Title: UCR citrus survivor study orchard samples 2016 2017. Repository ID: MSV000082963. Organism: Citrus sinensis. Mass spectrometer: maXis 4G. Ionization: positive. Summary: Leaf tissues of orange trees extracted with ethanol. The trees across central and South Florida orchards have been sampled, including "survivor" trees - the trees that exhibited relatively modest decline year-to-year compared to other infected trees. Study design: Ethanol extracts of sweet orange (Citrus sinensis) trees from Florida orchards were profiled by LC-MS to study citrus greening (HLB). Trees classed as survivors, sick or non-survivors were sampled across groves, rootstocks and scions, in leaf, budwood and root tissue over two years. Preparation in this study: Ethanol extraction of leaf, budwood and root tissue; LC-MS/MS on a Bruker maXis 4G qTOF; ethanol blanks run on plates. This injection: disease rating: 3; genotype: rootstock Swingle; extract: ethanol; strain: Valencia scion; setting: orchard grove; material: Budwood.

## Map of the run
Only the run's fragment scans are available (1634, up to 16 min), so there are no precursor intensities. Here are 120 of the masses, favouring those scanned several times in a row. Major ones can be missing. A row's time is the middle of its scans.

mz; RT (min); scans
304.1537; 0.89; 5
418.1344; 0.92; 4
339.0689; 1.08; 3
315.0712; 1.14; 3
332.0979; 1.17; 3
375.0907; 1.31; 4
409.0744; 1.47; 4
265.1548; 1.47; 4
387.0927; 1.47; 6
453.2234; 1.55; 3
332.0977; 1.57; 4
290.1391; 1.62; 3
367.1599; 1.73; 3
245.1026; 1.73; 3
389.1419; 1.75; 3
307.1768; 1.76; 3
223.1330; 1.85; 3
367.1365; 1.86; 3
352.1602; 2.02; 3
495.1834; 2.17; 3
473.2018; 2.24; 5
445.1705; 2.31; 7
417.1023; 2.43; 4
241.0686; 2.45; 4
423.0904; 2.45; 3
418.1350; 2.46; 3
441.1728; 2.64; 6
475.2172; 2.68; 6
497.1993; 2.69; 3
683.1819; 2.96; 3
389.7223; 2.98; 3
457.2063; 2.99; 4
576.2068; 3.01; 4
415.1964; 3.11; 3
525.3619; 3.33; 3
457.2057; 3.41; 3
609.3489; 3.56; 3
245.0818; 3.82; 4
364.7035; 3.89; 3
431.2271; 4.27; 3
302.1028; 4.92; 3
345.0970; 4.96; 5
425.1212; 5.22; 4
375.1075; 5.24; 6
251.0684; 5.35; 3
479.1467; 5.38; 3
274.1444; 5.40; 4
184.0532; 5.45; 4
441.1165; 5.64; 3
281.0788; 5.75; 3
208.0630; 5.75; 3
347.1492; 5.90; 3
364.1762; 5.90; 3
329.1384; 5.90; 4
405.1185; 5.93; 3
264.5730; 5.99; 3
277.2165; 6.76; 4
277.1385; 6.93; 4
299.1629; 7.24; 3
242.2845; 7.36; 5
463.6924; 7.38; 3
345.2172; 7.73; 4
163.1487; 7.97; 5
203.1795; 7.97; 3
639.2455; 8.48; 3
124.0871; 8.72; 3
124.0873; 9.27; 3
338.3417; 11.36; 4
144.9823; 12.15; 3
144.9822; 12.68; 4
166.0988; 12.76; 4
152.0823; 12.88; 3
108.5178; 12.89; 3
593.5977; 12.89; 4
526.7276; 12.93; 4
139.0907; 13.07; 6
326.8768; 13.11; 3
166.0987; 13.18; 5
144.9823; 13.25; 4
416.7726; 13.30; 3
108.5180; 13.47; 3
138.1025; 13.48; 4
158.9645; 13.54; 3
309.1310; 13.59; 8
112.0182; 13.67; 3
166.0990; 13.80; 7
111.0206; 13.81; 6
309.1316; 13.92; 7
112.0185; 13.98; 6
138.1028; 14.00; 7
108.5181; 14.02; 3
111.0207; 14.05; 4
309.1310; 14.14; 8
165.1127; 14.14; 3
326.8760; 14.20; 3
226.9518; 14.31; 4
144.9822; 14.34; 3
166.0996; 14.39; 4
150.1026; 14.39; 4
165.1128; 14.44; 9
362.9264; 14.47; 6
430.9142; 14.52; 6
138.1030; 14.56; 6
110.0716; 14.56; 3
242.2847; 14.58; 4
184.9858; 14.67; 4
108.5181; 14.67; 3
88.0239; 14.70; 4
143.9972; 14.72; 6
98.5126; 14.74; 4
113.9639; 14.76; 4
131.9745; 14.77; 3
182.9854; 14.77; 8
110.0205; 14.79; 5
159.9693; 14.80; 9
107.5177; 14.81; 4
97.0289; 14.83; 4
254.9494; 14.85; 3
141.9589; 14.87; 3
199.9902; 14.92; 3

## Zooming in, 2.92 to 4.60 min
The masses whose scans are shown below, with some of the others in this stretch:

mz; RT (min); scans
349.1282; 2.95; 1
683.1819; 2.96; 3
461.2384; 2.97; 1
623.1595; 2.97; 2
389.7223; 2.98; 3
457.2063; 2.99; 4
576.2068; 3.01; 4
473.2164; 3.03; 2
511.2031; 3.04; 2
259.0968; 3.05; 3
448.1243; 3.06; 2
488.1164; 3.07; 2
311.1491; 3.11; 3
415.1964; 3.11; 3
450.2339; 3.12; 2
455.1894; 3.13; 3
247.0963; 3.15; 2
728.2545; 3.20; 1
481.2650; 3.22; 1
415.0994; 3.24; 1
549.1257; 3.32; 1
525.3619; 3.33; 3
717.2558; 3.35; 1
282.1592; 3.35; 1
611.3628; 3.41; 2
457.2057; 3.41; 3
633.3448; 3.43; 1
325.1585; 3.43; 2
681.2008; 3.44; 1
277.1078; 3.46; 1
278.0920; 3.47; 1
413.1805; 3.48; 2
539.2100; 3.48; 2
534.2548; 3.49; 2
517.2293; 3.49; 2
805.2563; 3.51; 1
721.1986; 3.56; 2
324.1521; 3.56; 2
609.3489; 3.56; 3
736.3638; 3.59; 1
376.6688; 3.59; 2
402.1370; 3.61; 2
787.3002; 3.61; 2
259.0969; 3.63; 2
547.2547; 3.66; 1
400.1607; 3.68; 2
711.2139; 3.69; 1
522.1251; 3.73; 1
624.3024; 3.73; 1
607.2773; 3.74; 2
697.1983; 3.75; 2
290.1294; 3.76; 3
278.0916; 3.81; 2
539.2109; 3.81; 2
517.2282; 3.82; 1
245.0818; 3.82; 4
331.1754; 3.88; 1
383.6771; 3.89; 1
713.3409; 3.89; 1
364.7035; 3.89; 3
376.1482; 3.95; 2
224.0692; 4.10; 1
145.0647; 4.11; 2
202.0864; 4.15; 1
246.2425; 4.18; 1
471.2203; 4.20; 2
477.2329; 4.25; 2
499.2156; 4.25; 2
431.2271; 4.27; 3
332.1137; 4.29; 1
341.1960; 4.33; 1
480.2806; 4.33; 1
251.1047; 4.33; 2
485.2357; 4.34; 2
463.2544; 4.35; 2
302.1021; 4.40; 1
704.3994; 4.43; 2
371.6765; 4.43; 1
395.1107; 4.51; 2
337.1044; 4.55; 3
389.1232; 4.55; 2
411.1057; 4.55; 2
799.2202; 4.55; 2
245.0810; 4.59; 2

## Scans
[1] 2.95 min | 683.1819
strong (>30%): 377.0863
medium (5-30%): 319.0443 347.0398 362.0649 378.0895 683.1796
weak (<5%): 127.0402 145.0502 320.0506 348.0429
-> Likely formula C30H34O18 ([M+H]+, ion C30H35O18+).
Annotated peaks: m/z 683.1796 precursor; m/z 377.0863 C18H17O9+; m/z 347.0398 C16H11O9+; m/z 319.0443 C15H11O8+; m/z 145.0502 C6H9O4+

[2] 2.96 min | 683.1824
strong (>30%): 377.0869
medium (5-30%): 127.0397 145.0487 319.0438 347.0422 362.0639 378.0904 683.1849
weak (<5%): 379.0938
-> Likely formula C30H34O18 ([M+H]+, ion C30H35O18+).
Annotated peaks: m/z 683.1849 precursor; m/z 377.0869 C18H17O9+; m/z 319.0438 C15H11O8+; m/z 145.0487 C6H9O4+; m/z 127.0397 C6H7O3+

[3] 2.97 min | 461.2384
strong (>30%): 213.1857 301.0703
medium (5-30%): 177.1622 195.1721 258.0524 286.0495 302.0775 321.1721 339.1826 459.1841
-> Unassigned.

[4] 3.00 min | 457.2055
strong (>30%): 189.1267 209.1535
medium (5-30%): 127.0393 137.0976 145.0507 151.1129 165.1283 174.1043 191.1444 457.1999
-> Likely formula C22H32O10 ([M+H]+, ion C22H33O10+).
Chance of each structure for C22H32O10 [M+H]+: 19% CC1=CC(=O)CC(C)(C)C1C=CC(C)OC1OC(COC(=O)CC(=O)O)C(O)C(O)C1O (in silico); 81% something else
Annotated peaks: m/z 209.1535 C13H21O2+; m/z 191.1444 C13H19O+; m/z 189.1267 C13H17O+; m/z 165.1283 C11H17O+; m/z 151.1129 C10H15O+; m/z 145.0507 C6H9O4+; m/z 127.0393 C6H7O3+

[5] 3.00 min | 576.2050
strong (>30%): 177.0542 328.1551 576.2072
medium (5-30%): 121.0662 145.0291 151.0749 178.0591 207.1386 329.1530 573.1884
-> Likely formula C28H33NO12 ([M+H]+, ion C28H34NO12+). A better scan would help confirm this.
Annotated peaks: m/z 576.2072 precursor; m/z 329.1530 C23H21O2+; m/z 328.1551 C19H22NO4+; m/z 207.1386 C13H19O2+; m/z 177.0542 C10H9O3+; m/z 151.0749 C9H11O2+; m/z 145.0291 C9H5O2+

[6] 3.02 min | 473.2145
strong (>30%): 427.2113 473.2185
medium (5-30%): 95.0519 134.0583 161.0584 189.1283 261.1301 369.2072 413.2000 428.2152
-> Likely formula C26H32O8 ([M+H]+, ion C26H33O8+). A better scan would help confirm this.
Chance of each structure for C26H32O8 [M+H]+: 11% berkeleyacetal A, COC(=O)C12C(=O)C(C)OC3OC(=O)C(C)(CC4C(C)=C5CC(=O)OC(C)(C)C5=CCC41C)C32; 8% CC1(C)OC2CC(=O)OCC23C1CC(O)C1(C)C3CCC2(C)C(c3ccoc3)OC(=O)C3OC321; 6% Chrysogenolide H, COC(=O)C1(C)OC2OC(=O)C3C2C(C)(CC2C(C)=C4CC(=O)OC(C)(C)C4=CCC23C)C1=O; 75% something else
Annotated peaks: m/z 473.2185 precursor; m/z 427.2113 C25H31O6+ (CH2O2 lost); m/z 369.2072 C23H29O4+; m/z 189.1283 C13H17O+; m/z 161.0584 C10H9O2+

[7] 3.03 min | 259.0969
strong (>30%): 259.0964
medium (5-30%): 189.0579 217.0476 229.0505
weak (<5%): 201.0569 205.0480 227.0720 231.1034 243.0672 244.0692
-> Ion formula C15H15O4+; adduct and structure open.
Annotated peaks: m/z 229.0505 C13H9O4+ (C2H6 lost); m/z 227.0720 C14H11O3+ (CH4O lost); m/z 217.0476 C12H9O4+ (C3H6 lost); m/z 205.0480 C11H9O4+ (C4H6 lost)

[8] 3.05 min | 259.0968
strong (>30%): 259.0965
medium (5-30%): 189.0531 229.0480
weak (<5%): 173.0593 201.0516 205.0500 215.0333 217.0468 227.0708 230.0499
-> Ion formula C15H15O4+; adduct and structure open.
Annotated peaks: m/z 259.0965 precursor; m/z 229.0480 C13H9O4+ (C2H6 lost); m/z 227.0708 C14H11O3+ (CH4O lost); m/z 215.0333 C12H7O4+ (C3H8 lost); m/z 205.0500 C11H9O4+ (C4H6 lost); m/z 189.0531 C11H9O3+ (C4H6O lost); m/z 173.0593 C11H9O2+ (C4H6O2 lost)

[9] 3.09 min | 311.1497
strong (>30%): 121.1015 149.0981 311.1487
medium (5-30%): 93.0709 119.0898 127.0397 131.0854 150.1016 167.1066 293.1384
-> Ion formula C16H23O6+; adduct and structure open.
Annotated peaks: m/z 311.1487 precursor; m/z 293.1384 C16H21O5+ (H2O lost); m/z 167.1066 C10H15O2+; m/z 131.0854 C10H11+; m/z 127.0397 C6H7O3+; m/z 121.1015 C9H13+; m/z 93.0709 C7H9+

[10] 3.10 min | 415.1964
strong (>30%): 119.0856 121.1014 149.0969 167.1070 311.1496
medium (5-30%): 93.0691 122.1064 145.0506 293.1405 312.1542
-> Ion formula C20H31O9+; adduct and structure open.
Annotated peaks: m/z 311.1496 C16H23O6+; m/z 293.1405 C16H21O5+; m/z 167.1070 C10H15O2+; m/z 149.0969 C10H13O+; m/z 145.0506 C6H9O4+; m/z 121.1014 C9H13+; m/z 119.0856 C9H11+; m/z 93.0691 C7H9+

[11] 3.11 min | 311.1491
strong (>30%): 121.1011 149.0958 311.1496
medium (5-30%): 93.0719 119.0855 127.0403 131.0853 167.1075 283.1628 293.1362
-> Ion formula C16H23O6+; adduct and structure open.
Annotated peaks: m/z 311.1496 precursor; m/z 293.1362 C16H21O5+ (H2O lost); m/z 167.1075 C10H15O2+; m/z 149.0958 C10H13O+; m/z 131.0853 C10H11+; m/z 121.1011 C9H13+; m/z 119.0855 C9H11+

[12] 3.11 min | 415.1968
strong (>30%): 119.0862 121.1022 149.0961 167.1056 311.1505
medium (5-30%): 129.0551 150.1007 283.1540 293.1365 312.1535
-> Ion formula C20H31O9+; adduct and structure open.
Annotated peaks: m/z 311.1505 C16H23O6+; m/z 293.1365 C16H21O5+; m/z 283.1540 C15H23O5+; m/z 167.1056 C10H15O2+; m/z 149.0961 C10H13O+; m/z 129.0551 C6H9O3+; m/z 121.1022 C9H13+; m/z 119.0862 C9H11+

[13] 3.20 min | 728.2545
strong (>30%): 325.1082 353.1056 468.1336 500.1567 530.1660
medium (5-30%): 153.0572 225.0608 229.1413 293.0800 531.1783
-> Tentative formulas, best first: C36H42NO15+, score 0.14.

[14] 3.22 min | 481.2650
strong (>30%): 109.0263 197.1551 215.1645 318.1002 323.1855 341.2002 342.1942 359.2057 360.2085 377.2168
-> No annotation.

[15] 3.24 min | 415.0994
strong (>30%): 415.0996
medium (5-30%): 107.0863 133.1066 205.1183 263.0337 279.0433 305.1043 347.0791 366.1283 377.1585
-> By mass alone: 107.0863 C8H11+. Tentative formulas, best first: C20H20ClN4O2S+, score 0.15.

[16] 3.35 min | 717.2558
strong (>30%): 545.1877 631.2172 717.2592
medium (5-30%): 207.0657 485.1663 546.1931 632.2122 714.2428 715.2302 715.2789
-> No confident match or formula.

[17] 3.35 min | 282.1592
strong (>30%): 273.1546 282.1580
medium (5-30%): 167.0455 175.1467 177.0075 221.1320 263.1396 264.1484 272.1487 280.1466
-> Precursor loses H2O to 264.1484.

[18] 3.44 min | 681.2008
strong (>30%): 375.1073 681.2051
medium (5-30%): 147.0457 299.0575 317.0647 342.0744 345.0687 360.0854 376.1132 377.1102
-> Likely formula C31H36O17 ([M+H]+, ion C31H37O17+).
Annotated peaks: m/z 681.2051 precursor; m/z 375.1073 C19H19O8+; m/z 317.0647 C16H13O7+

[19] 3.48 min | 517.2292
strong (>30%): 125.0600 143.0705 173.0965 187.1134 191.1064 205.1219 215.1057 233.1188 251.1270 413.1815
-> No confident match or formula.

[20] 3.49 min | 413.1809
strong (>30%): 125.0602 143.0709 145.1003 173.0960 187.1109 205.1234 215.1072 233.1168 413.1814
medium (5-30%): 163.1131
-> Ion formula C20H29O9+; adduct and structure open.
Annotated peaks: m/z 413.1814 precursor; m/z 233.1168 C14H17O3+; m/z 215.1072 C14H15O2+; m/z 205.1234 C13H17O2+; m/z 187.1109 C13H15O+; m/z 173.0960 C12H13O+; m/z 145.1003 C11H13+; m/z 143.0709 C7H11O3+; m/z 125.0602 C7H9O2+

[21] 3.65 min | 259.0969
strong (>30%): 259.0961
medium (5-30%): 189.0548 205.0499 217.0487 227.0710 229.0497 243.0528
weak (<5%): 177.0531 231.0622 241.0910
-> Ion formula C15H15O4+; adduct and structure open.
Annotated peaks: m/z 259.0961 precursor; m/z 229.0497 C13H9O4+ (C2H6 lost); m/z 227.0710 C14H11O3+ (CH4O lost); m/z 217.0487 C12H9O4+ (C3H6 lost); m/z 205.0499 C11H9O4+ (C4H6 lost); m/z 189.0548 C11H9O3+ (C4H6O lost); m/z 177.0531 C10H9O3+ (C5H6O lost)

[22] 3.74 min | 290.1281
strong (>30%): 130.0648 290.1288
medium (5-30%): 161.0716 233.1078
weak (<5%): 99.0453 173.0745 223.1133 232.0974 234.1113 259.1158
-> Best ion formula, uncertain: C18H16N3O+.
Annotated peaks: m/z 290.1288 precursor; m/z 233.1078 C16H13N2+ (C2H3NO lost); m/z 223.1133 C16H15O+ (C2HN3 lost); m/z 161.0716 C9H9N2O+; m/z 130.0648 C9H8N+

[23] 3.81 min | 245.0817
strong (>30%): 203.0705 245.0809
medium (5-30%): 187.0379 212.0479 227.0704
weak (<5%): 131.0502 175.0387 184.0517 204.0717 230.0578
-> Likely formula C14H12O4 ([M+H]+, ion C14H13O4+).
Chance of each structure for C14H12O4 [M+H]+: 12% 7-methoxy-8-[(E)-3-oxobut-1-enyl]chromen-2-one, COc1ccc2ccc(=O)oc2c1C=CC(C)=O; 7% Suberenone, COc1cc2oc(=O)ccc2cc1C=CC(C)=O; 81% something else
Annotated peaks: m/z 245.0809 precursor; m/z 227.0704 C14H11O3+ (H2O lost); m/z 203.0705 C12H11O3+ (C2H2O lost); m/z 187.0379 C11H7O3+ (C3H6O lost); m/z 175.0387 C10H7O3+ (C4H6O lost); m/z 131.0502 C9H7O+

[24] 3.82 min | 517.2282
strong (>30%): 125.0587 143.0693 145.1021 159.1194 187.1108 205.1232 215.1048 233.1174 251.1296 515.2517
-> Best ion formula, uncertain: C24H37O12+.
Annotated peaks: m/z 251.1296 C14H19O4+; m/z 233.1174 C14H17O3+; m/z 215.1048 C14H15O2+; m/z 205.1232 C13H17O2+; m/z 187.1108 C13H15O+; m/z 145.1021 C11H13+; m/z 143.0693 C7H11O3+; m/z 125.0587 C7H9O2+

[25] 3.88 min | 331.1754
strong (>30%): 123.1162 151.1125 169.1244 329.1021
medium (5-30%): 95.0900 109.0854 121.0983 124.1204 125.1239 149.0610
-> Likely formula C16H26O7 ([M+H]+, ion C16H27O7+).
Chance of each structure for C16H26O7 [M+H]+: 20% Picrocrocin, CC1=C(C=O)C(C)(C)CC(OC2OC(CO)C(O)C(O)C2O)C1; 9% Schizonepetoside C, CC(COC1OC(CO)C(O)C(O)C1O)=C1CCC(C)CC1=O; 7% CC1=CC(=O)CC(C)(C)C1COCC1OC(O)C(O)C(O)C1O; 64% something else
Annotated peaks: m/z 151.1125 C10H15O+; m/z 123.1162 C9H15+

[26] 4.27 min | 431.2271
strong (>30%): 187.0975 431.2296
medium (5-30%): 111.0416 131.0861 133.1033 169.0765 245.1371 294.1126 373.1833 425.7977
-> Best ion formula, uncertain: C21H35O9+. A better scan would help confirm this.

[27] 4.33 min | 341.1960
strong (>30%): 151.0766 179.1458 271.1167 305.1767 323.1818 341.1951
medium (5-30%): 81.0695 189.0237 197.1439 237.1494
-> Best ion formula, uncertain: C18H29O6+.

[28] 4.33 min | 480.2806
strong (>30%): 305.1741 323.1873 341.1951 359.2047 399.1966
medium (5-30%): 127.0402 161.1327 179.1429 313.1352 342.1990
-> By mass alone: 161.1327 C12H17+.

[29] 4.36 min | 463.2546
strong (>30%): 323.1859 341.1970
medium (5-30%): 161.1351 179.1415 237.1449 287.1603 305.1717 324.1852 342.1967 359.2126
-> Unknown.

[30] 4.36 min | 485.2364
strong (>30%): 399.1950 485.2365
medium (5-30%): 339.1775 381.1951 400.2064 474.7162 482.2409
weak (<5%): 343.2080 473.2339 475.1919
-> Precursor loses C6H10O4 to 339.1775.

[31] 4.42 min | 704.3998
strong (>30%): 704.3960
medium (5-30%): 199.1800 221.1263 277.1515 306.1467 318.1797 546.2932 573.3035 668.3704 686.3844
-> Likely formula C34H53N7O9 ([M+H]+, ion C34H54N7O9+). A better scan would help confirm this.
Annotated peaks: m/z 704.3960 precursor; m/z 686.3844 C34H52N7O8+ (H2O lost); m/z 668.3704 C34H50N7O7+ (2 H2O lost); m/z 318.1797 C17H24N3O3+; m/z 277.1515 C10H21N4O5+; m/z 199.1800 C11H23N2O+

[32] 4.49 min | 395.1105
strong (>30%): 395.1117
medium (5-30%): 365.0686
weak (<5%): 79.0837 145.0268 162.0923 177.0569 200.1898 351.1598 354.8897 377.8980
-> Best ion formula, uncertain: C20H20NaO7+. A better scan would help confirm this.

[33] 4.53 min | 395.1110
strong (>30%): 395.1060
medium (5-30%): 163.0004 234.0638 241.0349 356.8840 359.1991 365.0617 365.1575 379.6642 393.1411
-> Best ion formula, uncertain: C20H20NaO7+. A better scan would help confirm this.

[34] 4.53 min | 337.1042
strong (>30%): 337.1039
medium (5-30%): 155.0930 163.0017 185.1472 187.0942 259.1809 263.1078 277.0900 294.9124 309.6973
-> Ion formula C18H18NaO5+; adduct and structure open. Another ion of the same compound would help confirm this.

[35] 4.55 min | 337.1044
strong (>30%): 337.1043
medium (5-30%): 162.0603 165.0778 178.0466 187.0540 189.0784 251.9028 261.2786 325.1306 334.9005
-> Best ion formula, uncertain: C18H18NaO5+. Another ion of the same compound would help confirm this.

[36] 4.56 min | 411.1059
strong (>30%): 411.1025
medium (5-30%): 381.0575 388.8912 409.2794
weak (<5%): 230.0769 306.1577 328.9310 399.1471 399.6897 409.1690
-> Best ion formula, uncertain: C20H20NaO8+.

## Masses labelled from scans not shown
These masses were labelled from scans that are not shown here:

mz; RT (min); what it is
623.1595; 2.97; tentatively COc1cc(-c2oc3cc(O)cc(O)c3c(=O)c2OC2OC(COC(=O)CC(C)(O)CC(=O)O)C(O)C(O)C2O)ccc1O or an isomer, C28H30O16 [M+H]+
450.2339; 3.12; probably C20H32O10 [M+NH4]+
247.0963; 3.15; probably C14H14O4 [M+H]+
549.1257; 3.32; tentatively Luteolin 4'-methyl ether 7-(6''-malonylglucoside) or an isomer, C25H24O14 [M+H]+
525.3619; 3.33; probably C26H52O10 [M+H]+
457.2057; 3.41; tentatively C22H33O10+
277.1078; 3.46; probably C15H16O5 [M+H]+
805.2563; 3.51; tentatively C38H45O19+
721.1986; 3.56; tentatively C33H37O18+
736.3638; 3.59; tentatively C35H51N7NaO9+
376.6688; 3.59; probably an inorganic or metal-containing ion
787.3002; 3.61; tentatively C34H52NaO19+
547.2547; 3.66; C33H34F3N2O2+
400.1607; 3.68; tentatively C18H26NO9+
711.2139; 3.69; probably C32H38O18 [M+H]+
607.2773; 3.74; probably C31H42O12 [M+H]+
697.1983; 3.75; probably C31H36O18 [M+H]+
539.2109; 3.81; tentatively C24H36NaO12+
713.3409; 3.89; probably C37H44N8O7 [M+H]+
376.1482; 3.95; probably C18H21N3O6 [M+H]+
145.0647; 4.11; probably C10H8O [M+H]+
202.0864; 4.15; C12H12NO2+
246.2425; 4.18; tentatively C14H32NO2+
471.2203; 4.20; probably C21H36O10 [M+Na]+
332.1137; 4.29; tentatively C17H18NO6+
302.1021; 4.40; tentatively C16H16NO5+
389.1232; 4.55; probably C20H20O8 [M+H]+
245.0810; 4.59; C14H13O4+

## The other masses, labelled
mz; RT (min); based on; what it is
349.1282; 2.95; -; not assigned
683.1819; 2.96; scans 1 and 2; probably C30H34O18 [M+H]+
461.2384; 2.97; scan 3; not assigned
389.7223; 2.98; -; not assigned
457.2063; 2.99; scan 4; probably C22H32O10 [M+H]+
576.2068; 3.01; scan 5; probably C28H33NO12 [M+H]+
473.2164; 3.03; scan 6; probably C26H32O8 [M+H]+
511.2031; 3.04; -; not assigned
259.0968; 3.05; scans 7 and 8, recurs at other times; C15H15O4+ (perhaps background, or a peak's tail)
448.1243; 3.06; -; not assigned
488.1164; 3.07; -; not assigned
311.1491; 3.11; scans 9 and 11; C16H23O6+
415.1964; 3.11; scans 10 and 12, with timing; probably [M+H-H2O]+ of the molecule that gives 450.2339 (C20H32O10)
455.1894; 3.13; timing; probably [M+Na]+ of the molecule that gives 450.2339 (C20H32O10)
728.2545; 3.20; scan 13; not assigned
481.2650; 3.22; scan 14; not assigned
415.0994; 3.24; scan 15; not assigned
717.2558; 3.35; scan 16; not assigned
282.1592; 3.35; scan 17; not assigned
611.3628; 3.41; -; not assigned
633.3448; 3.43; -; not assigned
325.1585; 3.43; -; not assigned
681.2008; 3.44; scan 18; probably C31H36O17 [M+H]+
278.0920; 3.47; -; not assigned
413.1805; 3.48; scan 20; C20H29O9+
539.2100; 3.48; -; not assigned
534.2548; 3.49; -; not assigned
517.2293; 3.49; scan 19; not assigned
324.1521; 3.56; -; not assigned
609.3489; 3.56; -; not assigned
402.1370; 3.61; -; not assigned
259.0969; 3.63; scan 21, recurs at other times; C15H15O4+ (perhaps background, or a peak's tail)
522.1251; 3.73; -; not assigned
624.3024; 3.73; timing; probably [M+NH4]+ of the molecule that gives 607.2773 (C31H42O12)
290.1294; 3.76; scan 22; tentatively C18H16N3O+
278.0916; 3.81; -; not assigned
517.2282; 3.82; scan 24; tentatively C24H37O12+
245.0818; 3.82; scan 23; probably C14H12O4 [M+H]+
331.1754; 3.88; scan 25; probably C16H26O7 [M+H]+
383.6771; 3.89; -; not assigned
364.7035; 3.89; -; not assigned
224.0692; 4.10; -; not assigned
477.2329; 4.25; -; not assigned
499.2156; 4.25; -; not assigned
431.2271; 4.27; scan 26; tentatively C21H35O9+
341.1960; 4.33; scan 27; tentatively C18H29O6+
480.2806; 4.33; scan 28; not assigned
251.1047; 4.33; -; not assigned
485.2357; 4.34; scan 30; not assigned
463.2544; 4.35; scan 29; not assigned
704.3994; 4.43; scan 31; probably C34H53N7O9 [M+H]+
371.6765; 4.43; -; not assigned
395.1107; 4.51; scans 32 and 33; tentatively C20H20NaO7+
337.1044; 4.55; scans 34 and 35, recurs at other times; probably C18H18NaO5+ (perhaps background, or a peak's tail)
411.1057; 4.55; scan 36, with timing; probably [M+Na]+ of the molecule that gives 389.1232 (C20H20O8)
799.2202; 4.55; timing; probably [2M+Na]+ of the molecule that gives 389.1232 (C20H20O8)

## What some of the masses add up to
- At 3.12 min, 3 masses probably come from one molecule, C20H32O10: 450.2339 [M+NH4]+, 455.1894 [M+Na]+ and 415.1964 [M+H-H2O]+.
- At 3.74 min, 2 masses probably come from one molecule, C31H42O12: 607.2773 [M+H]+ and 624.3024 [M+NH4]+.
- At 4.55 min, 3 masses probably come from one molecule, C20H20O8: 389.1232 [M+H]+, 411.1057 [M+Na]+ and 799.2202 [2M+Na]+.